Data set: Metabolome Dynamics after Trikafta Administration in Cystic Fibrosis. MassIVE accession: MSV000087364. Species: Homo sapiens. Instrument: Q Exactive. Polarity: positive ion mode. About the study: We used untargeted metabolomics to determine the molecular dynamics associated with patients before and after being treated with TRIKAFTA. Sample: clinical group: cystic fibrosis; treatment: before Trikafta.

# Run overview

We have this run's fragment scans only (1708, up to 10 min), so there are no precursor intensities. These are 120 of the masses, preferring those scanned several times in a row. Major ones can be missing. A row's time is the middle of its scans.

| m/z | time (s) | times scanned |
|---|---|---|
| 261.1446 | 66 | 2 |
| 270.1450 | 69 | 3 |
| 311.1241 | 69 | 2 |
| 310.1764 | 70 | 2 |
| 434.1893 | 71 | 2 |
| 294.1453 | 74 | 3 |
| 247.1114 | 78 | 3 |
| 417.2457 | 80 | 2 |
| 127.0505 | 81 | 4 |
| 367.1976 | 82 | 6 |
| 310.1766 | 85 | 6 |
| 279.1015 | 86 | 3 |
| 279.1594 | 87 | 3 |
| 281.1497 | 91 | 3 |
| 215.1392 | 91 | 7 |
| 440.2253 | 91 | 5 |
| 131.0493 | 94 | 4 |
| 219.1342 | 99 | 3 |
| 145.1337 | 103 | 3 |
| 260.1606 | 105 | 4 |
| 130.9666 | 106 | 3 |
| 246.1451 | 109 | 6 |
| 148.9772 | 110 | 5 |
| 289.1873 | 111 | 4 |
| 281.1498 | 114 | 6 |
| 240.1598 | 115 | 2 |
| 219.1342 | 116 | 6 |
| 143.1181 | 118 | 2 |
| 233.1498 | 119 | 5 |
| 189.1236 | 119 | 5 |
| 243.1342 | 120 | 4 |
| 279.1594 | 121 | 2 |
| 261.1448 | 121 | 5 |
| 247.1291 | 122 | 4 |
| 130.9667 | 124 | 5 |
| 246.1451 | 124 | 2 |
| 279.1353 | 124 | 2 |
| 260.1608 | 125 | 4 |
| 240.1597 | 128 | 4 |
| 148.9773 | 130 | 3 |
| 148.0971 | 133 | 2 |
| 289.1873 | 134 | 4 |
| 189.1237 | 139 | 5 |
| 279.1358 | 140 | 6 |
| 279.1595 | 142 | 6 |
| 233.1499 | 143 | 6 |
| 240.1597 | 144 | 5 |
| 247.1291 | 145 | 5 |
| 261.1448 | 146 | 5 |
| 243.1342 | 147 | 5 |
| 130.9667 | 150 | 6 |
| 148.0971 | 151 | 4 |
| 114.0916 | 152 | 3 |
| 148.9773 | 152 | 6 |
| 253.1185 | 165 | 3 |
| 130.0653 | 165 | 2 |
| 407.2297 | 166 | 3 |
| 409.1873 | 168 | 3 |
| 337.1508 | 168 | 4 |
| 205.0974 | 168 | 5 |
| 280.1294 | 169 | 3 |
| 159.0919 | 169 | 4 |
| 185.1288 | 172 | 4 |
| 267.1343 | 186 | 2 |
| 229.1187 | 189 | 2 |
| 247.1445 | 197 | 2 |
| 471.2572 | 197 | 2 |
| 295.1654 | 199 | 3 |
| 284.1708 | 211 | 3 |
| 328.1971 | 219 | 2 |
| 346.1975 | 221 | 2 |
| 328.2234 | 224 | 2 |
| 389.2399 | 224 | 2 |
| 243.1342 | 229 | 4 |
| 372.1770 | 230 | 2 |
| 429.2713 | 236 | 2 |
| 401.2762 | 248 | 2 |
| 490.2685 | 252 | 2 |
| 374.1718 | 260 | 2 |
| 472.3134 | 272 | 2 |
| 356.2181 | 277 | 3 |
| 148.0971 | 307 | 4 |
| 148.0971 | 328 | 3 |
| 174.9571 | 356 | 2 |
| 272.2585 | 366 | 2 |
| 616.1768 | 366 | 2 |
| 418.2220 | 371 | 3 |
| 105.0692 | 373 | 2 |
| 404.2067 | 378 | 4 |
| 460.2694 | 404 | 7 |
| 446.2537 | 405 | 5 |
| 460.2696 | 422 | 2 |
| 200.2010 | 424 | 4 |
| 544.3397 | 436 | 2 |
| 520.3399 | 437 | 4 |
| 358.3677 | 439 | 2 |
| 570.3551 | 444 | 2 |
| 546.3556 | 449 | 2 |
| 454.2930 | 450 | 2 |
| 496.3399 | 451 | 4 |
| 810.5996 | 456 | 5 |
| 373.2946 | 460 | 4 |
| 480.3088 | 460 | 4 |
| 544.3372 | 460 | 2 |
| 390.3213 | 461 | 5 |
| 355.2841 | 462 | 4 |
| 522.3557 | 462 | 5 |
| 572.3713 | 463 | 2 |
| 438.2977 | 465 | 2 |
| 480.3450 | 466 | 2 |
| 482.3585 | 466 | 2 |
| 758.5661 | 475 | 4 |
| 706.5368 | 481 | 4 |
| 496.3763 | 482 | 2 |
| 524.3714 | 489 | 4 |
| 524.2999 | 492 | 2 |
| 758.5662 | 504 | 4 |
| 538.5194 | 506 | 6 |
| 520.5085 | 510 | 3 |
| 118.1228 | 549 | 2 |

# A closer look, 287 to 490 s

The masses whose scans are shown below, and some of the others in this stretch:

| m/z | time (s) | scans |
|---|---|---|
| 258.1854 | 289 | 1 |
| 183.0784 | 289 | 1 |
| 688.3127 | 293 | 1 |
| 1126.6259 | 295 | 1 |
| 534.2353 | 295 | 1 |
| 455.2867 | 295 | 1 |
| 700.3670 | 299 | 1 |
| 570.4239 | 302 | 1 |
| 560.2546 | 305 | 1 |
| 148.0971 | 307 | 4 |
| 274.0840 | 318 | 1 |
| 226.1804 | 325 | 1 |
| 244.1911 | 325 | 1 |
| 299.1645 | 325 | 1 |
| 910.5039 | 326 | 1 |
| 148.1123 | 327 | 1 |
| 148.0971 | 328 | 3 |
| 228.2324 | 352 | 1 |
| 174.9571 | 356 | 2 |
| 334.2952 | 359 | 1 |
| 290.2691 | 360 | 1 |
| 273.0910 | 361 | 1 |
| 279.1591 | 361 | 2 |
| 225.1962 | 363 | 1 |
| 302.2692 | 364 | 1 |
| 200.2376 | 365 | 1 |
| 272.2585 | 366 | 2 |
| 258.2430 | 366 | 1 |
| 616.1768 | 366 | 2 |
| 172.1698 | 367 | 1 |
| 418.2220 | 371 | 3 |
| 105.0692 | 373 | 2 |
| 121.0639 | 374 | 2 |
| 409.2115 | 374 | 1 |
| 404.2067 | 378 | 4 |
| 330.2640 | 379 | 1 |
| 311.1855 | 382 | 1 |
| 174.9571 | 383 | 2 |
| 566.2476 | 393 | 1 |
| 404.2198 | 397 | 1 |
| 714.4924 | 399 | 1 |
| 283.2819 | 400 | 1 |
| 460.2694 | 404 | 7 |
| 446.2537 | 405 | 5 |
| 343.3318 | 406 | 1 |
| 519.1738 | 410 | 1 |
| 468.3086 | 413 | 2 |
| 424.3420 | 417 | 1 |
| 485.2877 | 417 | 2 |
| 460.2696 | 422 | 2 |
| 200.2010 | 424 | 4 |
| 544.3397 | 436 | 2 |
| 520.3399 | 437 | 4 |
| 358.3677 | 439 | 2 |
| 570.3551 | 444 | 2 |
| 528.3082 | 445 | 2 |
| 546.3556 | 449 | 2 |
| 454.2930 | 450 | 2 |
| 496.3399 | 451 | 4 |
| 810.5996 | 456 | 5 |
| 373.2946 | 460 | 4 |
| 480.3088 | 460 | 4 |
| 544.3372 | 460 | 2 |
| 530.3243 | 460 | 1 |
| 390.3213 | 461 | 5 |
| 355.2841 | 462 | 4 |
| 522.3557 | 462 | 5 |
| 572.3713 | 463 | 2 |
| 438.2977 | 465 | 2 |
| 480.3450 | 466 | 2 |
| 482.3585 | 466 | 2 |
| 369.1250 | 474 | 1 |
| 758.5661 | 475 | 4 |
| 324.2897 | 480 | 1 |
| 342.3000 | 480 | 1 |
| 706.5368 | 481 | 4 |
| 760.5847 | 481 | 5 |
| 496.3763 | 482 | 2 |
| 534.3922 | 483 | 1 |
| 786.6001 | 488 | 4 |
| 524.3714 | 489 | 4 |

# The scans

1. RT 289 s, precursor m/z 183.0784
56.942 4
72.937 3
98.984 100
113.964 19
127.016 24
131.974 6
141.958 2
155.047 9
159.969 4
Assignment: Best structure, with high confidence: Triethyl phosphate, CCOP(=O)(OCC)OCC (C6H15O4P, [M+H]+). (p = 0.97). Class: Organic phosphoric acids and derivatives.
Candidates for C6H15O4P [M+H]+, with the chance of each: 0.97 Triethyl phosphate, CCOP(=O)(OCC)OCC; 0.03 something else
Annotated peaks: 155.047 C4H12O4P+ loss of C2H4; 127.016 C2H8O4P+ loss of C4H8; 98.984 H4O4P+ loss of C6H12

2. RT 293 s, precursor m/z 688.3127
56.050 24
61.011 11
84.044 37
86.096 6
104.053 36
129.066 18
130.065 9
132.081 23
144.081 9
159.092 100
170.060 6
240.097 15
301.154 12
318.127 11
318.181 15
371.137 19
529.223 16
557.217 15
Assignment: Likely formula C32H45N7O8S ([M+H]+, ion C32H46N7O8S+). (p = 0.99).
Candidates for C32H45N7O8S [M+H]+, with the chance of each: 0.14 CSCCC(NC(=O)C(CCC(N)=O)NC(=O)C1CCC(=O)N1)C(=O)NC(Cc1c[nH]c2ccccc12)C(=O)NC(CC(C)C)C(=O)O (in silico); 0.06 CCC(C)C(NC(=O)C(Cc1c[nH]c2ccccc12)NC(=O)C(CCSC)NC(=O)C(CCC(N)=O)NC(=O)C1CCC(=O)N1)C(=O)O (in silico); 0.80 something else
Annotated peaks: 557.217 C26H33N6O6S+; 529.223 C25H33N6O5S+; 318.181 C17H24N3O3+; 240.097 C10H14N3O4+; 159.092 C10H11N2+; 144.081 C10H10N+; 132.081 C9H10N+; 130.065 C9H8N+; 129.066 C5H9N2O2+; 104.053 C4H10NS+; 86.096 C5H12N+; 84.044 C4H6NO+; 61.011 C2H5S+; 56.050 C3H6N+

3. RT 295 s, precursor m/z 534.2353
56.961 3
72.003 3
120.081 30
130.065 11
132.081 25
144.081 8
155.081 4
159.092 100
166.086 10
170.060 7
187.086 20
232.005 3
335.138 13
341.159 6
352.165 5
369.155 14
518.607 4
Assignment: Likely formula C28H31N5O6 ([M+H]+, ion C28H32N5O6+). (p = 0.97).
Candidates for C28H31N5O6 [M+H]+, with the chance of each: 0.17 CC(NC(=O)C1CCC(=O)N1)C(=O)NC(Cc1c[nH]c2ccccc12)C(=O)NC(Cc1ccccc1)C(=O)O (in silico); 0.83 something else
Annotated peaks: 369.155 C19H21N4O4+; 352.165 C20H22N3O3+; 187.086 C11H11N2O+; 170.060 C11H8NO+; 166.086 C9H12NO2+; 159.092 C10H11N2+; 155.081 C7H11N2O2+; 144.081 C10H10N+; 132.081 C9H10N+; 130.065 C9H8N+; 120.081 C8H10N+

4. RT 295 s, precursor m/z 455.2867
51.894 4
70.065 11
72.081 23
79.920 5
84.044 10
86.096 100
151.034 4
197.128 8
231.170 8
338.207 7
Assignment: Composition C22H39N4O6+; not identified further. (p = 0.99).
Annotated peaks: 338.207 C17H28N3O4+; 231.170 C11H23N2O3+; 197.128 C10H17N2O2+; 86.096 C5H12N+; 84.044 C4H6NO+; 72.081 C4H10N+; 70.065 C4H8N+

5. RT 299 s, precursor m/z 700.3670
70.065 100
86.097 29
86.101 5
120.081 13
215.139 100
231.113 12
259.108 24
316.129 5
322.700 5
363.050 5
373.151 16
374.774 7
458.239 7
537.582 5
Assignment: Likely formula C34H49N7O9 ([M+H]+, ion C34H50N7O9+). (p = 0.95). Class: Polypeptides.
Candidates for C34H49N7O9 [M+H]+, with the chance of each: 0.16 CCC(C)C(NC(=O)CNC(=O)CNC(=O)C(Cc1ccccc1)NC(=O)C1CCC(=O)N1)C(=O)N1CCCC1C(=O)NC(C(=O)O)C(C)C (in silico); 0.06 CC(C)CC(NC(=O)CNC(=O)CNC(=O)C(Cc1ccccc1)NC(=O)C1CCC(=O)N1)C(=O)N1CCCC1C(=O)NC(C(=O)O)C(C)C (in silico); 0.78 something else
Annotated peaks: 259.108 C14H15N2O3+; 231.113 C13H15N2O2+; 215.139 C10H19N2O3+; 120.081 C8H10N+; 86.097 C5H12N+; 70.065 C4H8N+

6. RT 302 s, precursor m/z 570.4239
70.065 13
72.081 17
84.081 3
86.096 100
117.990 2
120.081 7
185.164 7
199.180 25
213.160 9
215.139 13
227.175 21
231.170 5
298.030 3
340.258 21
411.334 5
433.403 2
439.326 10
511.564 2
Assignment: Likely formula C29H55N5O6 ([M+H]+, ion C29H56N5O6+). (p = 0.98). Class: Carboxylic acids and derivatives.
Annotated peaks: 439.326 C23H43N4O4+; 411.334 C22H43N4O3+; 231.170 C11H23N2O3+; 227.175 C12H23N2O2+; 215.139 C10H19N2O3+; 213.160 C11H21N2O2+; 199.180 C11H23N2O+; 185.164 C10H21N2O+; 120.081 C8H10N+; 86.096 C5H12N+; 72.081 C4H10N+; 70.065 C4H8N+

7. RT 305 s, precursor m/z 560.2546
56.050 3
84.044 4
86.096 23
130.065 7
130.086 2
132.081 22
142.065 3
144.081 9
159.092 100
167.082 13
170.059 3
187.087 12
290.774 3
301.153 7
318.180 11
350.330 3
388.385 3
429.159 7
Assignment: Likely formula C27H37N5O6S ([M+H]+, ion C27H38N5O6S+). (p = 0.97).
Candidates for C27H37N5O6S [M+H]+, with the chance of each: 0.18 CCC(C)C(NC(=O)C(Cc1c[nH]c2ccccc12)NC(=O)C(CCSC)NC(=O)C1CCC(=O)N1)C(=O)O (in silico); 0.82 something else
Annotated peaks: 429.159 C21H25N4O4S+; 187.087 C11H11N2O+; 167.082 C8H11N2O2+; 159.092 C10H11N2+; 144.081 C10H10N+; 132.081 C9H10N+; 130.065 C9H8N+; 86.096 C5H12N+

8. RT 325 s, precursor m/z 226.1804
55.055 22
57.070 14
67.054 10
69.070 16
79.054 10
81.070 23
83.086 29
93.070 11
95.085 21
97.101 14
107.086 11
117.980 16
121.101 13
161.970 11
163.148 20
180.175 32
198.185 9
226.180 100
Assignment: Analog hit: FA 13:1;O2 | [M+H-H2O]+ | delta -0.9840 | +HN -O. That gives C13H24NO2+. Likely change: O replaced by NH (such as acid to amide). The formula is firmer than the structure.
Annotated peaks: 226.180 C13H24NO2+ precursor; 180.175 C12H22N+ loss of CH2O2; 163.148 C12H19+ loss of CH5NO2; 121.101 C9H13+; 107.086 C8H11+; 97.101 C7H13+; 95.085 C7H11+; 93.070 C7H9+; 83.086 C6H11+; 81.070 C6H9+; 79.054 C6H7+; 69.070 C5H9+; 67.054 C5H7+; 57.070 C4H9+; 55.055 C4H7+

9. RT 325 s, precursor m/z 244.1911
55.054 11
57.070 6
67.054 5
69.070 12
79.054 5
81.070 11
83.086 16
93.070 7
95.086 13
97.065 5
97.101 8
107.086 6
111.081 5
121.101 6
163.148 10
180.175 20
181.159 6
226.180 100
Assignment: Likely formula C13H25NO3 ([M+H]+, ion C13H26NO3+). (p = 0.97). Class: Fatty Acyls.
Candidates for C13H25NO3 [M+H]+, with the chance of each: 0.21 13-amino-13-oxotridecanoic acid, NC(=O)CCCCCCCCCCCC(=O)O (in silico); 0.79 something else
Annotated peaks: 226.180 C13H24NO2+ loss of H2O; 181.159 C12H21O+ loss of CH5NO2; 180.175 C12H22N+ loss of CH2O2 + H2O; 163.148 C12H19+; 121.101 C9H13+; 111.081 C7H11O+; 107.086 C8H11+; 97.101 C7H13+; 97.065 C6H9O+; 95.086 C7H11+; 93.070 C7H9+; 83.086 C6H11+; 81.070 C6H9+; 79.054 C6H7+; 69.070 C5H9+; 67.054 C5H7+; 57.070 C4H9+; 55.054 C4H7+

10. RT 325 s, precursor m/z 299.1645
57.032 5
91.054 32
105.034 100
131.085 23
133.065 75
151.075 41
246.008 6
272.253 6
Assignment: Composition C19H23O3+; not identified further. (p = 0.99).
Annotated peaks: 151.075 C9H11O2+; 133.065 C9H9O+; 131.085 C10H11+; 105.034 C7H5O+; 91.054 C7H7+

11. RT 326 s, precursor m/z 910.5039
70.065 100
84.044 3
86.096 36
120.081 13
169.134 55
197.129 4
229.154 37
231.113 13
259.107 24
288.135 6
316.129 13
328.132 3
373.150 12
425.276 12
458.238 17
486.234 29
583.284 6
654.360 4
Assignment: Likely formula C45H67N9O11 ([M+H]+, ion C45H68N9O11+). (p = 0.92).
Annotated peaks: 583.284 C24H39N8O9+; 316.129 C16H18N3O4+; 288.135 C15H18N3O3+; 259.107 C14H15N2O3+; 231.113 C13H15N2O2+; 229.154 C11H21N2O3+; 169.134 C9H17N2O+; 120.081 C8H10N+; 86.096 C5H12N+; 70.065 C4H8N+

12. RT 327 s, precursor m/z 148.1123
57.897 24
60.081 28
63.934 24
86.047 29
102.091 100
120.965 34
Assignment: Best ion formula, uncertain: C10H14N+.

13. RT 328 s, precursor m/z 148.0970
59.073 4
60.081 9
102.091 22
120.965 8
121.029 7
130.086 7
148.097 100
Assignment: Composition C6H14NO3+; not identified further. (p = 1.00).
Annotated peaks: 148.097 C6H14NO3+ precursor; 130.086 C6H12NO2+ loss of H2O; 102.091 C5H12NO+ loss of CH2O2; 60.081 C3H10N+ loss of C3H4O3

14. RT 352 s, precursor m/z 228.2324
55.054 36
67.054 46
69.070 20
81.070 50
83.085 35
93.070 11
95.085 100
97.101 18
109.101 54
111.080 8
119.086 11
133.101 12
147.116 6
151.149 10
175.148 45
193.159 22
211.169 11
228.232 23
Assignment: Composition C14H30NO+; not identified further. (p = 0.97).
Annotated peaks: 228.232 C14H30NO+ precursor; 151.149 C11H19+; 111.080 C7H11O+; 109.101 C8H13+; 97.101 C7H13+; 95.085 C7H11+; 93.070 C7H9+; 83.085 C6H11+; 81.070 C6H9+; 69.070 C5H9+; 67.054 C5H7+; 55.054 C4H7+

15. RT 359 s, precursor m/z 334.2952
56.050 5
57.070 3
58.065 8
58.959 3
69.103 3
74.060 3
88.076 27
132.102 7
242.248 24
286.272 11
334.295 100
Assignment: Composition C18H40NO4+; not identified further. (p = 0.97).
Annotated peaks: 334.295 C18H40NO4+ precursor; 242.248 C15H32NO+ loss of C3H8O3; 132.102 C6H14NO2+; 88.076 C4H10NO+; 74.060 C3H8NO+; 58.065 C3H8N+; 57.070 C4H9+; 56.050 C3H6N+

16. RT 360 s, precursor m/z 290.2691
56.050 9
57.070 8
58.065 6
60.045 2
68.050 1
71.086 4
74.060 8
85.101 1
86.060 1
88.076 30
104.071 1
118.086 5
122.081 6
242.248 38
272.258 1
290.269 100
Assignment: Composition C16H36NO3+; not identified further. (p = 0.99). Class: Organonitrogen compounds.
Annotated peaks: 290.269 C16H36NO3+ precursor; 242.248 C15H32NO+ loss of CH4O2; 122.081 C4H12NO3+; 118.086 C5H12NO2+; 88.076 C4H10NO+; 74.060 C3H8NO+; 71.086 C5H11+; 60.045 C2H6NO+; 58.065 C3H8N+; 57.070 C4H9+; 56.050 C3H6N+

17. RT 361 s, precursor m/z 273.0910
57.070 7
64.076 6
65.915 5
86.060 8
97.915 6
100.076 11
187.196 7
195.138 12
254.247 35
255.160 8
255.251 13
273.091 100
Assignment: Small ions: 100.076 C5H10NO+, 86.060 C4H8NO+, 57.070 C4H9+. Formula: undetermined. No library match.

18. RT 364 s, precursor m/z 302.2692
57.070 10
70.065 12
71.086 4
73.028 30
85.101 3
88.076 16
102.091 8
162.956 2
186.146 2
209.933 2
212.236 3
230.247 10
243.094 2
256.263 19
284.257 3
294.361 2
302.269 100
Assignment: Likely formula C17H35NO3 ([M+H]+, ion C17H36NO3+). (p = 0.76).
Annotated peaks: 302.269 C17H36NO3+ precursor; 284.257 C17H34NO2+ loss of H2O; 256.263 C16H34NO+ loss of CH2O2; 230.247 C14H32NO+ loss of C3H4O2; 212.236 C14H30N+ loss of C3H6O3; 102.091 C5H12NO+; 88.076 C4H10NO+; 85.101 C6H13+; 73.028 C3H5O2+; 71.086 C5H11+; 70.065 C4H8N+; 57.070 C4H9+

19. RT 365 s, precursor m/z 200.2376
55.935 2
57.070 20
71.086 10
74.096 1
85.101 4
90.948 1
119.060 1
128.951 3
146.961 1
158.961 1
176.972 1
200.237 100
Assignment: Composition C13H30N+; not identified further. (p = 1.00). Class: Organonitrogen compounds.
Annotated peaks: 200.237 C13H30N+ precursor; 85.101 C6H13+; 71.086 C5H11+; 57.070 C4H9+

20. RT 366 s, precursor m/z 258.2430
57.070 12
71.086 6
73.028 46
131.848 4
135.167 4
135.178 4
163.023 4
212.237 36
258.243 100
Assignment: Likely formula C15H31NO2 ([M+H]+, ion C15H32NO2+). (p = 0.84).
Annotated peaks: 258.243 C15H32NO2+ precursor; 212.237 C14H30N+ loss of CH2O2; 73.028 C3H5O2+; 71.086 C5H11+; 57.070 C4H9+

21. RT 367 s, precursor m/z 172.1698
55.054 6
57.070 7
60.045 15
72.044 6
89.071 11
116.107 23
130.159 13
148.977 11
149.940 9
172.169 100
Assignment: Likely formula C10H21NO ([M+H]+, ion C10H22NO+). (p = 0.99). Class: Carboxylic acids and derivatives.
Candidates for C10H21NO [M+H]+, with the chance of each: 0.50 N,N-Dibutylacetamide, CCCCN(CCCC)C(C)=O; 0.50 something else
Annotated peaks: 172.169 C10H22NO+ precursor; 130.159 C8H20N+ loss of C2H2O; 116.107 C6H14NO+ loss of C4H8; 72.044 C3H6NO+; 60.045 C2H6NO+; 57.070 C4H9+; 55.054 C4H7+

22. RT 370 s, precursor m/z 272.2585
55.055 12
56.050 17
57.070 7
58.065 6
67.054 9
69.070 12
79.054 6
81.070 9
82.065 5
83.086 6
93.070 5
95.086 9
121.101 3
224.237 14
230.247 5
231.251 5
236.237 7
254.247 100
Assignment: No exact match. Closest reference: SPB 17:1;O2 ([M+H]+ 286.2741), shifted by -14.0157 (-CH2). That gives C16H33NO2 ([M+H]+). Reads as one CH2 fewer (demethylated form or lower homolog). Treat the relationship as a lead only.
Annotated peaks: 254.247 C16H32NO+ loss of H2O; 236.237 C16H30N+ loss of 2 H2O; 224.237 C15H30N+ loss of CH4O2; 121.101 C9H13+; 95.086 C7H11+; 93.070 C7H9+; 83.086 C6H11+; 82.065 C5H8N+; 81.070 C6H9+; 79.054 C6H7+; 69.070 C5H9+; 67.054 C5H7+; 57.070 C4H9+; 56.050 C3H6N+; 55.055 C4H7+

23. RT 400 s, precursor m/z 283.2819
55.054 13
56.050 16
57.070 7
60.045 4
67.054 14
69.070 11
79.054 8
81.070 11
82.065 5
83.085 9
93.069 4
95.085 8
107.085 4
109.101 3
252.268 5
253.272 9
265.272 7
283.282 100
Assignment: Composition C18H36NO+; not identified further. What was isolated is the M+1 isotope of that ion. (p = 0.96)

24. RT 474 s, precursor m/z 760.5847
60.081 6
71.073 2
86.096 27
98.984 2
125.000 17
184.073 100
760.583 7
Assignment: Level 3: PC 34:1 | C42H82NO8P | [M+H]+. Sum composition; the individual chains are not resolved.
Annotated peaks: 760.583 C42H83NO8P+ precursor; 184.073 C5H15NO4P+; 125.000 C2H6O4P+; 86.096 C5H12N+; 60.081 C3H10N+

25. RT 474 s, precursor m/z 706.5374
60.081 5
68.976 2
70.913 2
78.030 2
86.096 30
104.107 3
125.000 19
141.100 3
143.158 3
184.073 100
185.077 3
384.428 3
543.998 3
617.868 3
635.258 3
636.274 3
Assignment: Lipid: PC 30:0 (C38H76NO8P, [M+H]+).
Annotated peaks: 184.073 C5H15NO4P+; 125.000 C2H6O4P+; 86.096 C5H12N+; 60.081 C3H10N+

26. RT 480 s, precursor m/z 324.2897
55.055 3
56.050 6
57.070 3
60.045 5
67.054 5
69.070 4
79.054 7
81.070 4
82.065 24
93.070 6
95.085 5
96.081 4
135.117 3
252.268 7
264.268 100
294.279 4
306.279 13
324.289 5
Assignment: Lipid Cer 18:1;O2/2:0 (C20H39NO3, [M+H-H2O]+), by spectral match. Double-bond positions are not determined.
Annotated peaks: 324.289 C20H38NO2+ precursor; 306.279 C20H36NO+ loss of H2O; 294.279 C19H36NO+ loss of CH2O; 264.268 C18H34N+ loss of C2H4O2; 252.268 C17H34N+ loss of C3H4O2; 135.117 C10H15+; 96.081 C6H10N+; 95.085 C7H11+; 93.070 C7H9+; 82.065 C5H8N+; 81.070 C6H9+; 79.054 C6H7+; 69.070 C5H9+; 67.054 C5H7+; 60.045 C2H6NO+; 57.070 C4H9+; 56.050 C3H6N+; 55.055 C4H7+

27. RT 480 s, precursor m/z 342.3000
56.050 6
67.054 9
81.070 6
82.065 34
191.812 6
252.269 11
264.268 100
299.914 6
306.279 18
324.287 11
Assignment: Appears at about the same time as scan 26, and together they fit one molecule, C20H39NO3, as [M+H-H2O]+ there and [M+H]+ here. C20H39NO3, [M+H]+: Cer 18:1;O2/2:0 or an isomer (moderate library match).
Annotated peaks: 306.279 C20H36NO+ loss of 2 H2O; 264.268 C18H34N+ loss of C2H6O3; 252.269 C17H34N+ loss of C3H6O3; 82.065 C5H8N+; 81.070 C6H9+; 67.054 C5H7+; 56.050 C3H6N+

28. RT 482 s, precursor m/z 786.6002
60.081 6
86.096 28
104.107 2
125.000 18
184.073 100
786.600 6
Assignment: PC 36:2, C44H84NO8P, [M+H]+; phosphatidylcholine by its class-specific fragments.
Annotated peaks: 786.600 C44H85NO8P+ precursor; 184.073 C5H15NO4P+; 125.000 C2H6O4P+; 86.096 C5H12N+; 60.081 C3H10N+

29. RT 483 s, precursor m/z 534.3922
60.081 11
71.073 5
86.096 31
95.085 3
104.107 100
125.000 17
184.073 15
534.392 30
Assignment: Probably LPC O-20:2, C28H56NO6P, as [M+H]+. (p = 0.84).
Annotated peaks: 534.392 C28H57NO6P+ precursor; 184.073 C5H15NO4P+; 125.000 C2H6O4P+; 104.107 C5H14NO+; 86.096 C5H12N+; 60.081 C3H10N+

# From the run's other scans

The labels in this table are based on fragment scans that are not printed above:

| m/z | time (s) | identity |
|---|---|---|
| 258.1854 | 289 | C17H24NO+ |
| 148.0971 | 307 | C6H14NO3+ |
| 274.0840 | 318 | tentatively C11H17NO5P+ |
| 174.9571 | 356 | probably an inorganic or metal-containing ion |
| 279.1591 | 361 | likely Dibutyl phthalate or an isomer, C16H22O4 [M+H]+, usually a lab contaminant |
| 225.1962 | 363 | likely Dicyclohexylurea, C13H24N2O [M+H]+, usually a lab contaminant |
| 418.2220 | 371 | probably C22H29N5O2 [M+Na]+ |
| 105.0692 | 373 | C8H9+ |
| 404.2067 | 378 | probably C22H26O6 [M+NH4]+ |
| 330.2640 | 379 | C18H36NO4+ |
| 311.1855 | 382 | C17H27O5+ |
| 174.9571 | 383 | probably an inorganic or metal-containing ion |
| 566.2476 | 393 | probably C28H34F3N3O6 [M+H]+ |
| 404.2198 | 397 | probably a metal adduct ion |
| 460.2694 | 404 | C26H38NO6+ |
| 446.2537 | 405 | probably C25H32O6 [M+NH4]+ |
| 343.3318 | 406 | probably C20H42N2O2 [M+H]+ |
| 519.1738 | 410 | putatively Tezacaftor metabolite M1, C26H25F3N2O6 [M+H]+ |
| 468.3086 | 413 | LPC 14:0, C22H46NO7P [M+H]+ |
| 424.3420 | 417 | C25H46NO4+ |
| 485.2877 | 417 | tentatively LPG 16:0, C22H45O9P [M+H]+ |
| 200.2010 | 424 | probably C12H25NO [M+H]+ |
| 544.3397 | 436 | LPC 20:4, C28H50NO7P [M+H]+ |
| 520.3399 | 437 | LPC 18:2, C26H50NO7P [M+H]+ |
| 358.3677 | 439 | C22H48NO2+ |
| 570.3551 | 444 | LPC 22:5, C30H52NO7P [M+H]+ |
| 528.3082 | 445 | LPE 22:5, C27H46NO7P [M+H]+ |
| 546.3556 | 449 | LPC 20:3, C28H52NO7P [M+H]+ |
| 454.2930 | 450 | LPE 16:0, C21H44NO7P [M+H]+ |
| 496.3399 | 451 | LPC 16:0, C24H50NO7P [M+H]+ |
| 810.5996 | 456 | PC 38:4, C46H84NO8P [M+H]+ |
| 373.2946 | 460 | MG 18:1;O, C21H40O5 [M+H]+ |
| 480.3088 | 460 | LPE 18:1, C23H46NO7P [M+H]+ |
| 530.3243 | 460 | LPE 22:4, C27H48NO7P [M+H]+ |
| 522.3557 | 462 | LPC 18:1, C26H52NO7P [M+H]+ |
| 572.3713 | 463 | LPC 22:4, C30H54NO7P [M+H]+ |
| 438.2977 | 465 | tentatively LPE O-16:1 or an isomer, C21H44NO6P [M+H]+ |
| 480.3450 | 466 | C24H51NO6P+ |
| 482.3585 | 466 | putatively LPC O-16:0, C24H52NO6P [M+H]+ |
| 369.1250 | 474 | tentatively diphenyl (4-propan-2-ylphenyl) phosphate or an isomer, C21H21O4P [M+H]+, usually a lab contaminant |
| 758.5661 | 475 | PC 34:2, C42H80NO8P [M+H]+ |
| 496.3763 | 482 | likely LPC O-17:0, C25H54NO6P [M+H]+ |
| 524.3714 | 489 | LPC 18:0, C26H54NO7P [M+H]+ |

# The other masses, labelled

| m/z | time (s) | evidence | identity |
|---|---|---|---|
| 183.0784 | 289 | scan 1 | Triethyl phosphate, C6H15O4P [M+H]+, usually a lab contaminant |
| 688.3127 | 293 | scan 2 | probably C32H45N7O8S [M+H]+ |
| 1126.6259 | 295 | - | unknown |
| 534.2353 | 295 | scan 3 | probably C28H31N5O6 [M+H]+ |
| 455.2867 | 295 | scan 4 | C22H39N4O6+ |
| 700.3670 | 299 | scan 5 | probably C34H49N7O9 [M+H]+ |
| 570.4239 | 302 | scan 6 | probably C29H55N5O6 [M+H]+ |
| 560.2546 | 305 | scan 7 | probably C27H37N5O6S [M+H]+ |
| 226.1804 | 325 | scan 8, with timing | probably [M+H-H2O]+ of the molecule that gives 244.1911 (C13H25NO3) |
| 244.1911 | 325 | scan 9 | probably C13H25NO3 [M+H]+ |
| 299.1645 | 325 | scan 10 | C19H23O3+ |
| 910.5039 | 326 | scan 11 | probably C45H67N9O11 [M+H]+ |
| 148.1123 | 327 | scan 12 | tentatively C10H14N+ |
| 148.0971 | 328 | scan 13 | C6H14NO3+ |
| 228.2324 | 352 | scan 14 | C14H30NO+ |
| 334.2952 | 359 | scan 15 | C18H40NO4+ |
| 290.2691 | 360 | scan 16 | C16H36NO3+ |
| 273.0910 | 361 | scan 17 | unknown |
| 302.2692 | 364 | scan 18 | probably C17H35NO3 [M+H]+ |
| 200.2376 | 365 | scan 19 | C13H30N+ |
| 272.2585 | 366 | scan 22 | probably C16H33NO2 [M+H]+ |
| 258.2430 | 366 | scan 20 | probably C15H31NO2 [M+H]+ |
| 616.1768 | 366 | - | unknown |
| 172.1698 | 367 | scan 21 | probably C10H21NO [M+H]+ |
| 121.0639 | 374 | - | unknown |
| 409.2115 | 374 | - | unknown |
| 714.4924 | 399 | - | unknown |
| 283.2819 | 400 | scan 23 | perhaps an isotope peak of C18H36NO+ |
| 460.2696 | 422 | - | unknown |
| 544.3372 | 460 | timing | probably [M+Na]+ of the molecule that gives 522.3557 (LPC 18:1) |
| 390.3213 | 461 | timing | probably [M+NH4]+ of the molecule that gives 373.2946 (MG 18:1;O) |
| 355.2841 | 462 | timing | probably [M+H-H2O]+ of the molecule that gives 373.2946 (MG 18:1;O) |
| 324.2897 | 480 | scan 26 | putatively Cer 18:1;O2/2:0, C20H39NO3 [M+H-H2O]+ |
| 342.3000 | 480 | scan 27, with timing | probably [M+H]+ of the molecule that gives 324.2897 (putatively Cer 18:1;O2/2:0) |
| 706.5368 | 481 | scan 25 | PC 30:0, C38H76NO8P [M+H]+ |
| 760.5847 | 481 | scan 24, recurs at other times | PC 34:1, C42H82NO8P [M+H]+ (perhaps background, or a peak's tail) |
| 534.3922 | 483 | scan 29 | likely LPC O-20:2, C28H56NO6P [M+H]+ |
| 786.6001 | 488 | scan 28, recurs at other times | PC 36:2, C44H84NO8P [M+H]+ (perhaps background, or a peak's tail) |

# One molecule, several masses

- At 325 s, 2 masses probably come from one molecule, C13H25NO3: 244.1911 [M+H]+ and 226.1804 [M+H-H2O]+.
- At 460 s, 3 masses probably come from one molecule, MG 18:1;O (C21H40O5): 373.2946 [M+H]+, 390.3213 [M+NH4]+ and 355.2841 [M+H-H2O]+.
- At 462 s, 2 masses probably come from one molecule, LPC 18:1 (C26H52NO7P): 522.3557 [M+H]+ and 544.3372 [M+Na]+.
- At 480 s, 2 masses probably come from one molecule, putatively Cer 18:1;O2/2:0 (C20H39NO3): 324.2897 [M+H-H2O]+ and 342.3000 [M+H]+.